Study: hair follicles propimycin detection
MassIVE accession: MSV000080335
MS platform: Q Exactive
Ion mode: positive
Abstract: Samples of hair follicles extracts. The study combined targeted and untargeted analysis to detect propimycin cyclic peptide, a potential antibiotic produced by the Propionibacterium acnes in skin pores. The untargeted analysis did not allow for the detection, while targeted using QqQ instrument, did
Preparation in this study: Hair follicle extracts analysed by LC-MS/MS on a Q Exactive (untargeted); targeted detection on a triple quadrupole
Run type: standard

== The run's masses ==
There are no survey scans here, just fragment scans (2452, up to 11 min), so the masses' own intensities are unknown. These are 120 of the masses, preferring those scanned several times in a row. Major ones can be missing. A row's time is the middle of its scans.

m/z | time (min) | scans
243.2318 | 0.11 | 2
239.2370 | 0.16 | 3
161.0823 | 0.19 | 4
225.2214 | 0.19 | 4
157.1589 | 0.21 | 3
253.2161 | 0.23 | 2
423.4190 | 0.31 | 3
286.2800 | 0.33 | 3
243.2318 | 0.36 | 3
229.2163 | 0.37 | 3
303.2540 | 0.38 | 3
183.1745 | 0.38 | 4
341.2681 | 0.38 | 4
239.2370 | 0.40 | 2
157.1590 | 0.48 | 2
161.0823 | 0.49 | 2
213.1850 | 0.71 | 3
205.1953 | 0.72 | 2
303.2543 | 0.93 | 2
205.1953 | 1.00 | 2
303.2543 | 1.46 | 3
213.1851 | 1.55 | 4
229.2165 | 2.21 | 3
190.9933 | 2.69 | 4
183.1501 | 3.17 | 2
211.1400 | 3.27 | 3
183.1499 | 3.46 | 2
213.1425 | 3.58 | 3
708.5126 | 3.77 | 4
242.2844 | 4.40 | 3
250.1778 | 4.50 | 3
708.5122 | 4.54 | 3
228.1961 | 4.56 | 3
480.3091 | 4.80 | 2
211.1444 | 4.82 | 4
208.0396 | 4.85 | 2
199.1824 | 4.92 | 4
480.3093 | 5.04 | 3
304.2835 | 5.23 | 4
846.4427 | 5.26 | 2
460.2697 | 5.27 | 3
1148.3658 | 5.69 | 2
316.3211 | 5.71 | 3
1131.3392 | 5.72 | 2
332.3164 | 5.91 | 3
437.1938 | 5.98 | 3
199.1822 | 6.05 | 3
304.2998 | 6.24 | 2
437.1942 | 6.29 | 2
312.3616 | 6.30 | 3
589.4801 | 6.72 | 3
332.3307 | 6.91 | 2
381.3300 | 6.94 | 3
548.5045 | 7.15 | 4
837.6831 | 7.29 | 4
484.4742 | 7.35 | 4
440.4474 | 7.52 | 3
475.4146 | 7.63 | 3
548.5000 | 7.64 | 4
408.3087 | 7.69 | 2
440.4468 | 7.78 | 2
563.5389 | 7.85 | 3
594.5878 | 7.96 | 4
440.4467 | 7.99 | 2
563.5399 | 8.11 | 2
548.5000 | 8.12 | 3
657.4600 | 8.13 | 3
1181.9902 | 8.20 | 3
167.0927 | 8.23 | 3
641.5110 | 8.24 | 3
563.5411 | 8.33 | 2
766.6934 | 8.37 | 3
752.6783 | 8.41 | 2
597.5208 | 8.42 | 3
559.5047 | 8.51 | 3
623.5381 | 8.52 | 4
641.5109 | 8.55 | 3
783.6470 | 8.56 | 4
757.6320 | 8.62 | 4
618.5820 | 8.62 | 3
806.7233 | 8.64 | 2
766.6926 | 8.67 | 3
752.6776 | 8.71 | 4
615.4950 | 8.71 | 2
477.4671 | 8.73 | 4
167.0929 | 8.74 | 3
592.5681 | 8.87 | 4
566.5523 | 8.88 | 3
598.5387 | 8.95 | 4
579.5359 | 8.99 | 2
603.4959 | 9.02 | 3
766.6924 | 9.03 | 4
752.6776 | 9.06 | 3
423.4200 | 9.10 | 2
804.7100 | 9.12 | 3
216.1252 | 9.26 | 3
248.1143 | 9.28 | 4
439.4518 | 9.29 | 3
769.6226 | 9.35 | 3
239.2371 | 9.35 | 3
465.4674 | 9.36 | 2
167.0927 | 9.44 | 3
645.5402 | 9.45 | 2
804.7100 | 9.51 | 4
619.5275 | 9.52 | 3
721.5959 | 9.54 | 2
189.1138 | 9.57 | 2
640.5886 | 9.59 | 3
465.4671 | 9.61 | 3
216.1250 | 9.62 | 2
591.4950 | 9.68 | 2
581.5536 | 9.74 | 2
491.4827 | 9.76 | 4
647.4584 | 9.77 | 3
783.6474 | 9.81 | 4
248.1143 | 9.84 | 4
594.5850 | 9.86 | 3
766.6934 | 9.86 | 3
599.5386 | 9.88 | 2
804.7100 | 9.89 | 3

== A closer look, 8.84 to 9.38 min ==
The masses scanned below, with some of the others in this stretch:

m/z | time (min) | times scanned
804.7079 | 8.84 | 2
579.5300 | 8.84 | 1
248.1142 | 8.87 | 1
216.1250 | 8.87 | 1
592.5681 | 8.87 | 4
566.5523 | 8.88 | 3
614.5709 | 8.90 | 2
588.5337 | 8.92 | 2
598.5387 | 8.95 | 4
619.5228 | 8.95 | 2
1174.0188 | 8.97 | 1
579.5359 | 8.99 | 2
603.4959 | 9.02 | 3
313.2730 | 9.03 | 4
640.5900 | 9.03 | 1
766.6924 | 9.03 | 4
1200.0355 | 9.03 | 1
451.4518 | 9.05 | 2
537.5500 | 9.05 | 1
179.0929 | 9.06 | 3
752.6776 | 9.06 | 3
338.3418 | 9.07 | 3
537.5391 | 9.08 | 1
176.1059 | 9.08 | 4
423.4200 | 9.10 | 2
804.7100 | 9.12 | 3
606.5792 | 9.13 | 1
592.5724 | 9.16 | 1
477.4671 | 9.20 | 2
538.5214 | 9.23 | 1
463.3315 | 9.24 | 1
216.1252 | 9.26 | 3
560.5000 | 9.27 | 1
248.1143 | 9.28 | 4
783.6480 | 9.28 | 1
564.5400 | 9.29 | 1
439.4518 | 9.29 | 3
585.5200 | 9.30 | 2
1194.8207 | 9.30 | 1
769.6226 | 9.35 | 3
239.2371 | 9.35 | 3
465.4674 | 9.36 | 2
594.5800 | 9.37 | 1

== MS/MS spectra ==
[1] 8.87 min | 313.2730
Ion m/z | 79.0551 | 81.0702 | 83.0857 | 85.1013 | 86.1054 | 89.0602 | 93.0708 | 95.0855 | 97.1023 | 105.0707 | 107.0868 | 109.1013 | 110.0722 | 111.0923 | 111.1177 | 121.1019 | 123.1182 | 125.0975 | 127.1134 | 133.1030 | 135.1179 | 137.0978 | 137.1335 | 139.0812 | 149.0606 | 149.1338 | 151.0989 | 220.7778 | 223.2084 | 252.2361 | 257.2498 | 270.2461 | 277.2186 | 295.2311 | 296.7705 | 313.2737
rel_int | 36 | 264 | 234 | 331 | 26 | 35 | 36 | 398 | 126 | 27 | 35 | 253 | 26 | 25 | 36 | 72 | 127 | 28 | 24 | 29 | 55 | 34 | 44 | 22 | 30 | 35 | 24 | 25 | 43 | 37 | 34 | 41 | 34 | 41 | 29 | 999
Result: Tentatively the lipid MG 16:0 (C19H38O4, [M+H-H2O]+). Confidence 0.52.
Peak formulas, by exact mass:
313.2737: C19H37O3+ precursor
137.1335: C10H17+
111.1177: C8H15+
109.1013: C8H13+
105.0707: C8H9+
95.0855: C7H11+
93.0708: C7H9+
85.1013: C6H13+
83.0857: C6H11+
81.0702: C6H9+
79.0551: C6H7+

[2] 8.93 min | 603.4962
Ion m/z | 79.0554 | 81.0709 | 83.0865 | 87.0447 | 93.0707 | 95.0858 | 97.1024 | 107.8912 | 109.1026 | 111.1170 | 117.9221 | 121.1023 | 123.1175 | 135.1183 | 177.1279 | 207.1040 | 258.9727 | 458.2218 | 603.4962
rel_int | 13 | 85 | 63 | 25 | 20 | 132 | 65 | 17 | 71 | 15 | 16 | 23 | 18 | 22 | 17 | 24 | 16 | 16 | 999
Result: Best ion formula, uncertain: C36H68NaO5+.
Peak formulas, by exact mass:
603.4962: C36H68NaO5+ precursor
177.1279: C12H17O+
111.1170: C8H15+
95.0858: C7H11+
93.0707: C7H9+
87.0447: C4H7O2+
83.0865: C6H11+
81.0709: C6H9+

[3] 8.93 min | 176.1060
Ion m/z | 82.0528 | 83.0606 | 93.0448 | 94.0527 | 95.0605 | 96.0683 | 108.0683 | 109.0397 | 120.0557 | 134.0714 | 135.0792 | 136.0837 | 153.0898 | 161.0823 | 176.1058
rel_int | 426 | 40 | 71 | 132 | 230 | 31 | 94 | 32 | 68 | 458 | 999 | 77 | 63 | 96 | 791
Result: By mass alone: 161.0823 C8H9N4+, 134.0714 C7H8N3+, 120.0557 C6H6N3+. No confident formula. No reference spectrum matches.

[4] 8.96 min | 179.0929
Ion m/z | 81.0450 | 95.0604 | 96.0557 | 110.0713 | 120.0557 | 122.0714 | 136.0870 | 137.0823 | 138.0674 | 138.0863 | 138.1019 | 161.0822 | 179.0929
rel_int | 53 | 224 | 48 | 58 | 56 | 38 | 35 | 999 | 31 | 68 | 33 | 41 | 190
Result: Ion C8H11N4O+, likely [M+H]+ of C8H10N4O; structure open. Confidence 0.83.
Peak formulas, by exact mass:
179.0929: C8H11N4O+ precursor
161.0822: C8H9N4+ (loss of H2O)
137.0823: C6H9N4+ (loss of C2H2O)
120.0557: C6H6N3+ (loss of C2H5NO)
110.0713: C5H8N3+ (loss of C3H3NO)
96.0557: C4H6N3+ (loss of C4H5NO)
95.0604: C5H7N2+ (loss of C3H4N2O)
81.0450: C4H5N2+ (loss of C4H6N2O)

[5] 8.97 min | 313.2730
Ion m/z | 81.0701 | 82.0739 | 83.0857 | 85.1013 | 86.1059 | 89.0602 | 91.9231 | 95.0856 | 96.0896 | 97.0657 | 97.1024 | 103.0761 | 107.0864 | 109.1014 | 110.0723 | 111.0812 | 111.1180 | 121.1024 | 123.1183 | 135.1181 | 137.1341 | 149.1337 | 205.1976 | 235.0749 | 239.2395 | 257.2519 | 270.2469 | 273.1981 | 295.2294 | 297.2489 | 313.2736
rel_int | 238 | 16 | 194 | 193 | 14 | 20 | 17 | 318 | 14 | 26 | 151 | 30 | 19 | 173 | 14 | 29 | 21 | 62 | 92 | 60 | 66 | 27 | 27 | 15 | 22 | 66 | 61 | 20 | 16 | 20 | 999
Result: Ion formula C19H37O3+; adduct and structure open. A better scan would help confirm this. Confidence 0.98.
Peak formulas, by exact mass:
313.2736: C19H37O3+ precursor
111.0812: C7H11O+
109.1014: C8H13+
107.0864: C8H11+
103.0761: C5H11O2+
97.0657: C6H9O+
95.0856: C7H11+
85.1013: C6H13+
83.0857: C6H11+
81.0701: C6H9+

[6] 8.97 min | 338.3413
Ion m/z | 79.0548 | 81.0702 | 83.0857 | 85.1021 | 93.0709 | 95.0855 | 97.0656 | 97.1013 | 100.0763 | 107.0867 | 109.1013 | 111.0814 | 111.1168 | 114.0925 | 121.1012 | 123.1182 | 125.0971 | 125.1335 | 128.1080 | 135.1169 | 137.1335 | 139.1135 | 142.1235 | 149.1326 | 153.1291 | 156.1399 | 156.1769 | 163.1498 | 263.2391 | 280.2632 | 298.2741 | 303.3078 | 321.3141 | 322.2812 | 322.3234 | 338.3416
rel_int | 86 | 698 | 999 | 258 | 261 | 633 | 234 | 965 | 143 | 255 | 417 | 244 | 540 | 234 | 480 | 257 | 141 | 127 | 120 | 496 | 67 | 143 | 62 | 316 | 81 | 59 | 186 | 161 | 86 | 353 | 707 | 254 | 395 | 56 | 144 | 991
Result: Ion C22H44NO+, likely [M+H]+ of C22H43NO; structure open. Confidence 0.95. Class: Fatty Acyls.
Peak formulas, by exact mass:
338.3416: C22H44NO+ precursor
321.3141: C22H41O+ (loss of NH3)
280.2632: C18H34NO+ (loss of C4H10)
142.1235: C8H16NO+
137.1335: C10H17+
128.1080: C7H14NO+
125.1335: C9H17+
125.0971: C8H13O+
111.1168: C8H15+
111.0814: C7H11O+
109.1013: C8H13+
100.0763: C5H10NO+
97.1013: C7H13+
97.0656: C6H9O+
95.0855: C7H11+
93.0709: C7H9+
85.1021: C6H13+
83.0857: C6H11+
81.0702: C6H9+
79.0548: C6H7+

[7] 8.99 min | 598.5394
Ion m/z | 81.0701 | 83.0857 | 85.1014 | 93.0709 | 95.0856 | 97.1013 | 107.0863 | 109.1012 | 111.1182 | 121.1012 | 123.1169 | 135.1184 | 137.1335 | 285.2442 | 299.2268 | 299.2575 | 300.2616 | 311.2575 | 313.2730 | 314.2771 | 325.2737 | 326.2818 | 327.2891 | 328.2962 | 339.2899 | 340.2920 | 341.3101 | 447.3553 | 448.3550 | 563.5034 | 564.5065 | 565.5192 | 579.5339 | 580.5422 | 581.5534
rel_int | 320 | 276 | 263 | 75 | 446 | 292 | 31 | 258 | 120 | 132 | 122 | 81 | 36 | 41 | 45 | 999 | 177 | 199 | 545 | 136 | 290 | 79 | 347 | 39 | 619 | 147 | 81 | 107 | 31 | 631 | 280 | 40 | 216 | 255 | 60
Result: Level 3: DG 33:1 | C36H68O5 | [M+NH4]+.
Peak formulas, by exact mass:
563.5034: C36H67O4+ (loss of H2O + NH3)
339.2899: C21H39O3+
327.2891: C20H39O3+
325.2737: C20H37O3+
313.2730: C19H37O3+
311.2575: C19H35O3+
299.2575: C18H35O3+
109.1012: C8H13+
97.1013: C7H13+
95.0856: C7H11+
93.0709: C7H9+
85.1014: C6H13+
83.0857: C6H11+
81.0701: C6H9+

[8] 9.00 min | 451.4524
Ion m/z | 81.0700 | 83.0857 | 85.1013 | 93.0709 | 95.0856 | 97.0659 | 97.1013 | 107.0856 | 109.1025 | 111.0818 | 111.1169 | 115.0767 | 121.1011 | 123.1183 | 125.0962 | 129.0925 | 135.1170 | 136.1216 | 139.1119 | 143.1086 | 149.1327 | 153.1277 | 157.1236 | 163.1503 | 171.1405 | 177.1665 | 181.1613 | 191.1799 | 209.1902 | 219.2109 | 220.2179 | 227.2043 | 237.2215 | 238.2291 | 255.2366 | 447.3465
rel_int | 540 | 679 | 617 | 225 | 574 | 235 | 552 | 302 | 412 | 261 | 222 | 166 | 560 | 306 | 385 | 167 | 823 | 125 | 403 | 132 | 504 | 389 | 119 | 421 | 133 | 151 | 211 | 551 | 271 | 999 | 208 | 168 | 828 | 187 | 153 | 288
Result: Best ion formula, uncertain: C30H59O2+. Confidence 0.62.
Peak formulas, by exact mass:
237.2215: C16H29O+
219.2109: C16H27+
209.1902: C14H25O+
191.1799: C14H23+
153.1277: C10H17O+
139.1119: C9H15O+
125.0962: C8H13O+
111.1169: C8H15+
107.0856: C8H11+
97.1013: C7H13+
95.0856: C7H11+
93.0709: C7H9+
85.1013: C6H13+
83.0857: C6H11+
81.0700: C6H9+

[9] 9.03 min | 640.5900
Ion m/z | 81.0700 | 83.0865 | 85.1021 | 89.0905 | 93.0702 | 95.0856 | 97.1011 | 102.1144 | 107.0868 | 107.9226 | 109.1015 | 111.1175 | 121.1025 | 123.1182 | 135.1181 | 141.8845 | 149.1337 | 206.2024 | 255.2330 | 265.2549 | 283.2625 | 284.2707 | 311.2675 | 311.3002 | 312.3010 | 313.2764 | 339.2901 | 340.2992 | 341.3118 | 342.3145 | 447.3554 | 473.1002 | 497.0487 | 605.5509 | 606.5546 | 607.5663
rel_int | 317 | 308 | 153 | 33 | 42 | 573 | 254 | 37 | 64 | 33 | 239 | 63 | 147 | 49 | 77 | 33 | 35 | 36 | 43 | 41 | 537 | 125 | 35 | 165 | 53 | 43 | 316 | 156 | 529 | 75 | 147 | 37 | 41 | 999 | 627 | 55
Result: Best ion formula, uncertain: C39H78NO5+. Confidence 0.80.
Peak formulas, by exact mass:
605.5509: C39H73O4+ (loss of H2O + NH3)
340.2992: C24H38N+
339.2901: C21H39O3+
283.2625: C18H35O2+
255.2330: C16H31O2+
111.1175: C8H15+
109.1015: C8H13+
97.1011: C7H13+
95.0856: C7H11+
93.0702: C7H9+
85.1021: C6H13+
83.0865: C6H11+
81.0700: C6H9+

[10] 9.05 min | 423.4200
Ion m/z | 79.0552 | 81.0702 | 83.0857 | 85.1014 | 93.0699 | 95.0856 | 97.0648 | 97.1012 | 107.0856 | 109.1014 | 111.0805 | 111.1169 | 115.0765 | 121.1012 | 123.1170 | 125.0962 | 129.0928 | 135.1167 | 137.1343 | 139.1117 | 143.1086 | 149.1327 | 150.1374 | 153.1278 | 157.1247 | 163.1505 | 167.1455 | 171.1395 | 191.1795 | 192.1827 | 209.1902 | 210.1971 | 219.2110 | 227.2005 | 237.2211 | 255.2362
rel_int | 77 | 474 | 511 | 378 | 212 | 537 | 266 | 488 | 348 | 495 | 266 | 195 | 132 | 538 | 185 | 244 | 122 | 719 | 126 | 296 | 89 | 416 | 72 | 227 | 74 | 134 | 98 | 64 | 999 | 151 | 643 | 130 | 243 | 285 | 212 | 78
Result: Ion formula C28H55O2+; adduct and structure open. Confidence 0.96. Class: Fatty Acyls.
Peak formulas, by exact mass:
237.2211: C16H29O+
227.2005: C14H27O2+
219.2110: C16H27+
209.1902: C14H25O+
191.1795: C14H23+
153.1278: C10H17O+
139.1117: C9H15O+
125.0962: C8H13O+
111.1169: C8H15+
111.0805: C7H11O+
109.1014: C8H13+
107.0856: C8H11+
97.1012: C7H13+
97.0648: C6H9O+
95.0856: C7H11+
93.0699: C7H9+
85.1014: C6H13+
83.0857: C6H11+
81.0702: C6H9+
79.0552: C6H7+

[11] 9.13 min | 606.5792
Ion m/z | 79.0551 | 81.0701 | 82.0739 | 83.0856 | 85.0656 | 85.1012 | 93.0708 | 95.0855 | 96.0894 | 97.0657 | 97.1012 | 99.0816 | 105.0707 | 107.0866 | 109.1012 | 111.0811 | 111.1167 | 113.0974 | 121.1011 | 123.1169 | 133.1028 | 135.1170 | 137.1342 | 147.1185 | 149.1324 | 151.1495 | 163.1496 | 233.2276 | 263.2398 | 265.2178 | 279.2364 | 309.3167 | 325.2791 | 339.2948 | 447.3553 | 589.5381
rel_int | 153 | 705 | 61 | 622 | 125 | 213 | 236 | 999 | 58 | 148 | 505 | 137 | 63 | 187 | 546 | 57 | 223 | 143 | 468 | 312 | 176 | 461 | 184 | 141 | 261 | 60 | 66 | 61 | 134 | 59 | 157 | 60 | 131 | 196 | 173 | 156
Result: By mass alone: 111.1167 C8H15+, 111.0811 C7H11O+, 109.1012 C8H13+, 105.0707 C8H9+, 97.1012 C7H13+, 95.0855 C7H11+, 85.1012 C6H13+, 85.0656 C5H9O+, 83.0856 C6H11+, 81.0701 C6H9+. No confident formula. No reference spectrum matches.

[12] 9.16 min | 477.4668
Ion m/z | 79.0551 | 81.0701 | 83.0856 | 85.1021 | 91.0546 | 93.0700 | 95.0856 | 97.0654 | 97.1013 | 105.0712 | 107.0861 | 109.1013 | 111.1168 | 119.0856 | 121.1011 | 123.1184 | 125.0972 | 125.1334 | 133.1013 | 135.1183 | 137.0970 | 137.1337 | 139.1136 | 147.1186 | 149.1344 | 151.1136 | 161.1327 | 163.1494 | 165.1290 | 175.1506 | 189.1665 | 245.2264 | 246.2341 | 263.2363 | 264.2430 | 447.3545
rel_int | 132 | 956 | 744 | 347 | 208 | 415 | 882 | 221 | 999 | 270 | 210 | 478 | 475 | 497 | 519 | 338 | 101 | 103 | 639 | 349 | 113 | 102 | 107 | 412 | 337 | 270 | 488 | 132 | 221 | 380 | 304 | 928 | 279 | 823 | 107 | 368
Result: Ion C32H61O2+, likely [M+H]+ of C32H60O2; structure open. Confidence 0.90.
Chance of each structure for C32H60O2 [M+H]+:
tetradecyl (8Z,11Z)-octadeca-8,11-dienoate, CCCCCCC=CCC=CCCCCCCC(=O)OCCCCCCCCCCCCCC: 28%
11-methyltridecyl (9Z,12Z)-octadeca-9,12-dienoate, CCCCCC=CCC=CCCCCCCCC(=O)OCCCCCCCCCCC(C)CC: 9%
12-methyltridecyl (9Z,12Z)-octadeca-9,12-dienoate, CCCCCC=CCC=CCCCCCCCC(=O)OCCCCCCCCCCCC(C)C: 4%
other: 59%
Peak formulas, by exact mass:
263.2363: C18H31O+
246.2341: C18H30+•
245.2264: C18H29+
161.1327: C12H17+
137.0970: C9H13O+
133.1013: C10H13+
125.1334: C9H17+
125.0972: C8H13O+
119.0856: C9H11+
111.1168: C8H15+
109.1013: C8H13+
107.0861: C8H11+
97.1013: C7H13+
97.0654: C6H9O+
95.0856: C7H11+
93.0700: C7H9+
91.0546: C7H7+
85.1021: C6H13+
83.0856: C6H11+
81.0701: C6H9+
79.0551: C6H7+

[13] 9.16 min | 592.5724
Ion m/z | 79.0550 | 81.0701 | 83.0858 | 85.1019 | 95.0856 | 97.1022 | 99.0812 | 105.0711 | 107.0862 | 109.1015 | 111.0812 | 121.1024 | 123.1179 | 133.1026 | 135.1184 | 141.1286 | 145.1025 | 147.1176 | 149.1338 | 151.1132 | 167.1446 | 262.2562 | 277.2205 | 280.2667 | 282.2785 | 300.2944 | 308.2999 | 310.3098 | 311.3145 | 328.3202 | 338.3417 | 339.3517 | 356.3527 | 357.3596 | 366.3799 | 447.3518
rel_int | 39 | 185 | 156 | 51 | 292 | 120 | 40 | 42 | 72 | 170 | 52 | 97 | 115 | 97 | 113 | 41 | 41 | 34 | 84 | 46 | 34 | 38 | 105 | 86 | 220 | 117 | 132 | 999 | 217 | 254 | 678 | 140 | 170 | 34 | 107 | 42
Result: By mass alone: 111.0812 C7H11O+, 109.1015 C8H13+, 107.0862 C8H11+, 95.0856 C7H11+, 85.1019 C6H13+, 83.0858 C6H11+, 81.0701 C6H9+. No confident formula. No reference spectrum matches.

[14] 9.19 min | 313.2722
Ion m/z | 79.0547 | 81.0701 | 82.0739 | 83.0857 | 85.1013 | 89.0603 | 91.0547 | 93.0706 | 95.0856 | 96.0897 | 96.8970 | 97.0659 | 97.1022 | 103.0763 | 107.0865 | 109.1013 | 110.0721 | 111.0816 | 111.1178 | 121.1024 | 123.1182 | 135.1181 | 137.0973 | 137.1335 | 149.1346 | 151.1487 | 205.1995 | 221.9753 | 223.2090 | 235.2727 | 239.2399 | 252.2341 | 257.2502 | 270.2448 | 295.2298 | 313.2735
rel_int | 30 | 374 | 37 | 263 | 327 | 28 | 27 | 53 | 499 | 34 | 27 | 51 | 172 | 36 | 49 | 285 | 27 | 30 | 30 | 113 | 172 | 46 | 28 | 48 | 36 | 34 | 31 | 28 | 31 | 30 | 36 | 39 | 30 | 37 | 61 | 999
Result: Ion formula C19H37O3+; adduct and structure open. May be an in-source fragment. Confidence 0.97.
Peak formulas, by exact mass:
313.2735: C19H37O3+ precursor
151.1487: C11H19+
137.1335: C10H17+
111.1178: C8H15+
109.1013: C8H13+
107.0865: C8H11+
103.0763: C5H11O2+
97.1022: C7H13+
95.0856: C7H11+
93.0706: C7H9+
91.0547: C7H7+
85.1013: C6H13+
83.0857: C6H11+
81.0701: C6H9+
79.0547: C6H7+

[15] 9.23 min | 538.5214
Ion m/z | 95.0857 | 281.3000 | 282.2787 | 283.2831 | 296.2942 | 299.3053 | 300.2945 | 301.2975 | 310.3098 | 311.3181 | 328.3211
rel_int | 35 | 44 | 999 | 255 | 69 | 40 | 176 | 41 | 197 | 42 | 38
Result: Ion C34H68NO3+, likely [M+H]+ of C34H67NO3; structure open. Confidence 0.95. Class: Fatty Acyls.
Chance of each structure for C34H67NO3 [M+H]+:
2-(hexadecanoylamino)ethyl hexadecanoate, CCCCCCCCCCCCCCCC(=O)NCCOC(=O)CCCCCCCCCCCCCCC: 25%
N-hexadecanoyl-N-(2-hydroxyethyl)hexadecanamide, CCCCCCCCCCCCCCCC(=O)N(CCO)C(=O)CCCCCCCCCCCCCCC: 6%
other: 69%
Peak formulas, by exact mass:
310.3098: C20H40NO+
296.2942: C19H38NO+
282.2787: C18H36NO+

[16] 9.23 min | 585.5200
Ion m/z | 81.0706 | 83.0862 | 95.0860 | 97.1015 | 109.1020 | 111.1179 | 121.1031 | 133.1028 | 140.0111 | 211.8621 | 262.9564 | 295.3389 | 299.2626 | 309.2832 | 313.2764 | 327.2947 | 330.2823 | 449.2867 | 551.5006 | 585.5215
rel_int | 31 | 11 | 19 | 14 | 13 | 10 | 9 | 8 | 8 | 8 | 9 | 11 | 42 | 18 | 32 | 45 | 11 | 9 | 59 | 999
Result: By mass alone: 109.1020 C8H13+, 97.1015 C7H13+, 95.0860 C7H11+, 83.0862 C6H11+, 81.0706 C6H9+. No confident formula. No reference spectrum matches.

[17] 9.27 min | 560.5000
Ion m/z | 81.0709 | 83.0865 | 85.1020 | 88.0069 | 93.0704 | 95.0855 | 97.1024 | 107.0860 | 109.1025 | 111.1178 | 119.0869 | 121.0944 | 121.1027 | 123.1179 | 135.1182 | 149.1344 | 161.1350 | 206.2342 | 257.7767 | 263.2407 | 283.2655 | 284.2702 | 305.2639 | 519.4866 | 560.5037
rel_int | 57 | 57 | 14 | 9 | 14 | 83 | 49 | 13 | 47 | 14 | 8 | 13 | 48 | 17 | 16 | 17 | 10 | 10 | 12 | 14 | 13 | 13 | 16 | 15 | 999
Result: Ion formula C34H67NNaO3+; adduct and structure open. This ion alone may not settle the call.

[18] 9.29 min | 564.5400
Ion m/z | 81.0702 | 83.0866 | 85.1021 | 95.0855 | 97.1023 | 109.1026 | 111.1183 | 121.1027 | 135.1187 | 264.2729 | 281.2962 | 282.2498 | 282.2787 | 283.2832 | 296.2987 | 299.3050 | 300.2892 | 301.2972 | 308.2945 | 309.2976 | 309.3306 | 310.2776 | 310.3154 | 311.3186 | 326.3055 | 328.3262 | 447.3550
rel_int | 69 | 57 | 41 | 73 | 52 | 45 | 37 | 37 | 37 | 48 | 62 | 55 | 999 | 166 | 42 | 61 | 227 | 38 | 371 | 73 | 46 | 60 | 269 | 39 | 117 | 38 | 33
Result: By mass alone: 95.0855 C7H11+, 81.0702 C6H9+. No confident formula. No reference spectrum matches.

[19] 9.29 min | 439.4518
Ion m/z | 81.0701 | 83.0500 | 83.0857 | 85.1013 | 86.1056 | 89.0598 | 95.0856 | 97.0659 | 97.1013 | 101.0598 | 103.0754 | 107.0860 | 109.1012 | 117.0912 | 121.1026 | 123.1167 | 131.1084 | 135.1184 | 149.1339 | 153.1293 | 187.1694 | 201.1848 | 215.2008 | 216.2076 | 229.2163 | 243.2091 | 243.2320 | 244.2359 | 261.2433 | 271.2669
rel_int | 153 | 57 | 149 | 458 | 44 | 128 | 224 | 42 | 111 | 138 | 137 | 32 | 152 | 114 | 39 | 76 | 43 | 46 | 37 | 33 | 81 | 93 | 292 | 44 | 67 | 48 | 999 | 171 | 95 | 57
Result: Ion C29H59O2+, likely [M+H]+ of C29H58O2; structure open. Confidence 0.97. Class: Fatty Acyls.
Chance of each structure for C29H58O2 [M+H]+:
CCCCCCCCCCCCCCOC(=O)CCCCCCCCCCC(C)CC (in silico): 10%
tetradecyl pentadecanoate, CCCCCCCCCCCCCCOC(=O)CCCCCCCCCCCCCC: 6%
other: 84%
Peak formulas, by exact mass:
243.2320: C15H31O2+
229.2163: C14H29O2+
215.2008: C13H27O2+
201.1848: C12H25O2+
187.1694: C11H23O2+
117.0912: C6H13O2+
109.1012: C8H13+
103.0754: C5H11O2+
101.0598: C5H9O2+
97.1013: C7H13+
95.0856: C7H11+
85.1013: C6H13+
83.0857: C6H11+
83.0500: C5H7O+
81.0701: C6H9+

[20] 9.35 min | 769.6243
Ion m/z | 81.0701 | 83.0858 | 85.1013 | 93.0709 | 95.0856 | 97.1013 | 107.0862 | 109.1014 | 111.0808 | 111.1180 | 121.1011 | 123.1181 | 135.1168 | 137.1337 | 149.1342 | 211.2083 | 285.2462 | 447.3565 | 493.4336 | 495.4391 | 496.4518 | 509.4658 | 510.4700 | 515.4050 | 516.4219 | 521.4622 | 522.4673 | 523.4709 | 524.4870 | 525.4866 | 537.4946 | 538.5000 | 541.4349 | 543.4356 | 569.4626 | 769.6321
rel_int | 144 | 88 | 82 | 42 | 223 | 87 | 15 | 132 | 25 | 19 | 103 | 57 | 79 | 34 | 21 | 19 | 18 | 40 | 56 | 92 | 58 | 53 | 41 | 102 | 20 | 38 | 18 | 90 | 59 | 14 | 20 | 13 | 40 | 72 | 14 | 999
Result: By mass alone: 111.0808 C7H11O+, 109.1014 C8H13+, 107.0862 C8H11+, 97.1013 C7H13+, 95.0856 C7H11+, 85.1013 C6H13+, 83.0858 C6H11+, 81.0701 C6H9+. No confident formula. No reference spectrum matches.

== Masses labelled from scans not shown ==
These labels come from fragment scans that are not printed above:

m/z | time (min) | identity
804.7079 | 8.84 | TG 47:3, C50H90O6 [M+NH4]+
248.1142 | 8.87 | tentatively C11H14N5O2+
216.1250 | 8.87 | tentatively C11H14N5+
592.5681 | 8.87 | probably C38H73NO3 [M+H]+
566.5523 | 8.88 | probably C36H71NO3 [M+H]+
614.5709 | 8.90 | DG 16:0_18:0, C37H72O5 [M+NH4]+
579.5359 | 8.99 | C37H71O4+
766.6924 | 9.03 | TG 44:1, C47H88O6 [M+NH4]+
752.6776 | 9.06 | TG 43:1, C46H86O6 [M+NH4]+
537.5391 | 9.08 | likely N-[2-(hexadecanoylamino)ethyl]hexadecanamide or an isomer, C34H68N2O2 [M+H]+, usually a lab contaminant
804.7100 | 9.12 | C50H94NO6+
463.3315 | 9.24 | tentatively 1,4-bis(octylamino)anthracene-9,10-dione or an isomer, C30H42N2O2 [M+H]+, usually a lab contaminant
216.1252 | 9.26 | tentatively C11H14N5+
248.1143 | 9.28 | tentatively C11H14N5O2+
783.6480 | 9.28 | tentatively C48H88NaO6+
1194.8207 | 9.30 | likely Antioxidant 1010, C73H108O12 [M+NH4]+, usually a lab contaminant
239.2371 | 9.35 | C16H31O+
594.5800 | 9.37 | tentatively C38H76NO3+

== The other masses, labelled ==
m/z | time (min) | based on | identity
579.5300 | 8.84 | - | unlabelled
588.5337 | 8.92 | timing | probably [M+Na]+ of the molecule that gives 566.5523 (C36H71NO3)
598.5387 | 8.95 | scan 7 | DG 33:1, C36H68O5 [M+NH4]+
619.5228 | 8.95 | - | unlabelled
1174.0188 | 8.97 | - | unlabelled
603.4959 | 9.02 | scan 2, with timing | probably [M+Na]+ of the molecule that gives 598.5387 (DG 33:1)
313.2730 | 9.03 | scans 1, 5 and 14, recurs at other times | tentatively MG 16:0, C19H38O4 [M+H-H2O]+ (perhaps background, or a peak's tail)
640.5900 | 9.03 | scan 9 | tentatively C39H78NO5+
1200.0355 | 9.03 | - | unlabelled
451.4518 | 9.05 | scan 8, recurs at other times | tentatively C30H59O2+ (perhaps background, or a peak's tail)
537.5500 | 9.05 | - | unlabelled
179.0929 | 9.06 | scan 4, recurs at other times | probably C8H10N4O [M+H]+ (perhaps background, or a peak's tail)
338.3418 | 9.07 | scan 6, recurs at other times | probably C22H43NO [M+H]+ (perhaps background, or a peak's tail)
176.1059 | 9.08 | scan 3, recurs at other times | unlabelled (perhaps background, or a peak's tail)
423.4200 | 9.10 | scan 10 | C28H55O2+
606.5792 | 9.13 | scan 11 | unlabelled
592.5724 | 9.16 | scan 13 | unlabelled
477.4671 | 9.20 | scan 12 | probably C32H60O2 [M+H]+
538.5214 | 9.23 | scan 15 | probably C34H67NO3 [M+H]+
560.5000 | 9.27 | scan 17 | probably C34H67NNaO3+
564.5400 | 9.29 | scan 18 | unlabelled
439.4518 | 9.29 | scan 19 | probably C29H58O2 [M+H]+
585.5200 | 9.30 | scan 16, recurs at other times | unlabelled (perhaps background, or a peak's tail)
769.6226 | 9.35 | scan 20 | unlabelled
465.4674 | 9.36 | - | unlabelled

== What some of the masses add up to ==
- At 8.88 min, 2 masses probably come from one molecule, C36H71NO3: 566.5523 [M+H]+ and 588.5337 [M+Na]+.
- At 8.95 min, 2 masses probably come from one molecule, DG 33:1 (C36H68O5): 598.5387 [M+NH4]+ and 603.4959 [M+Na]+.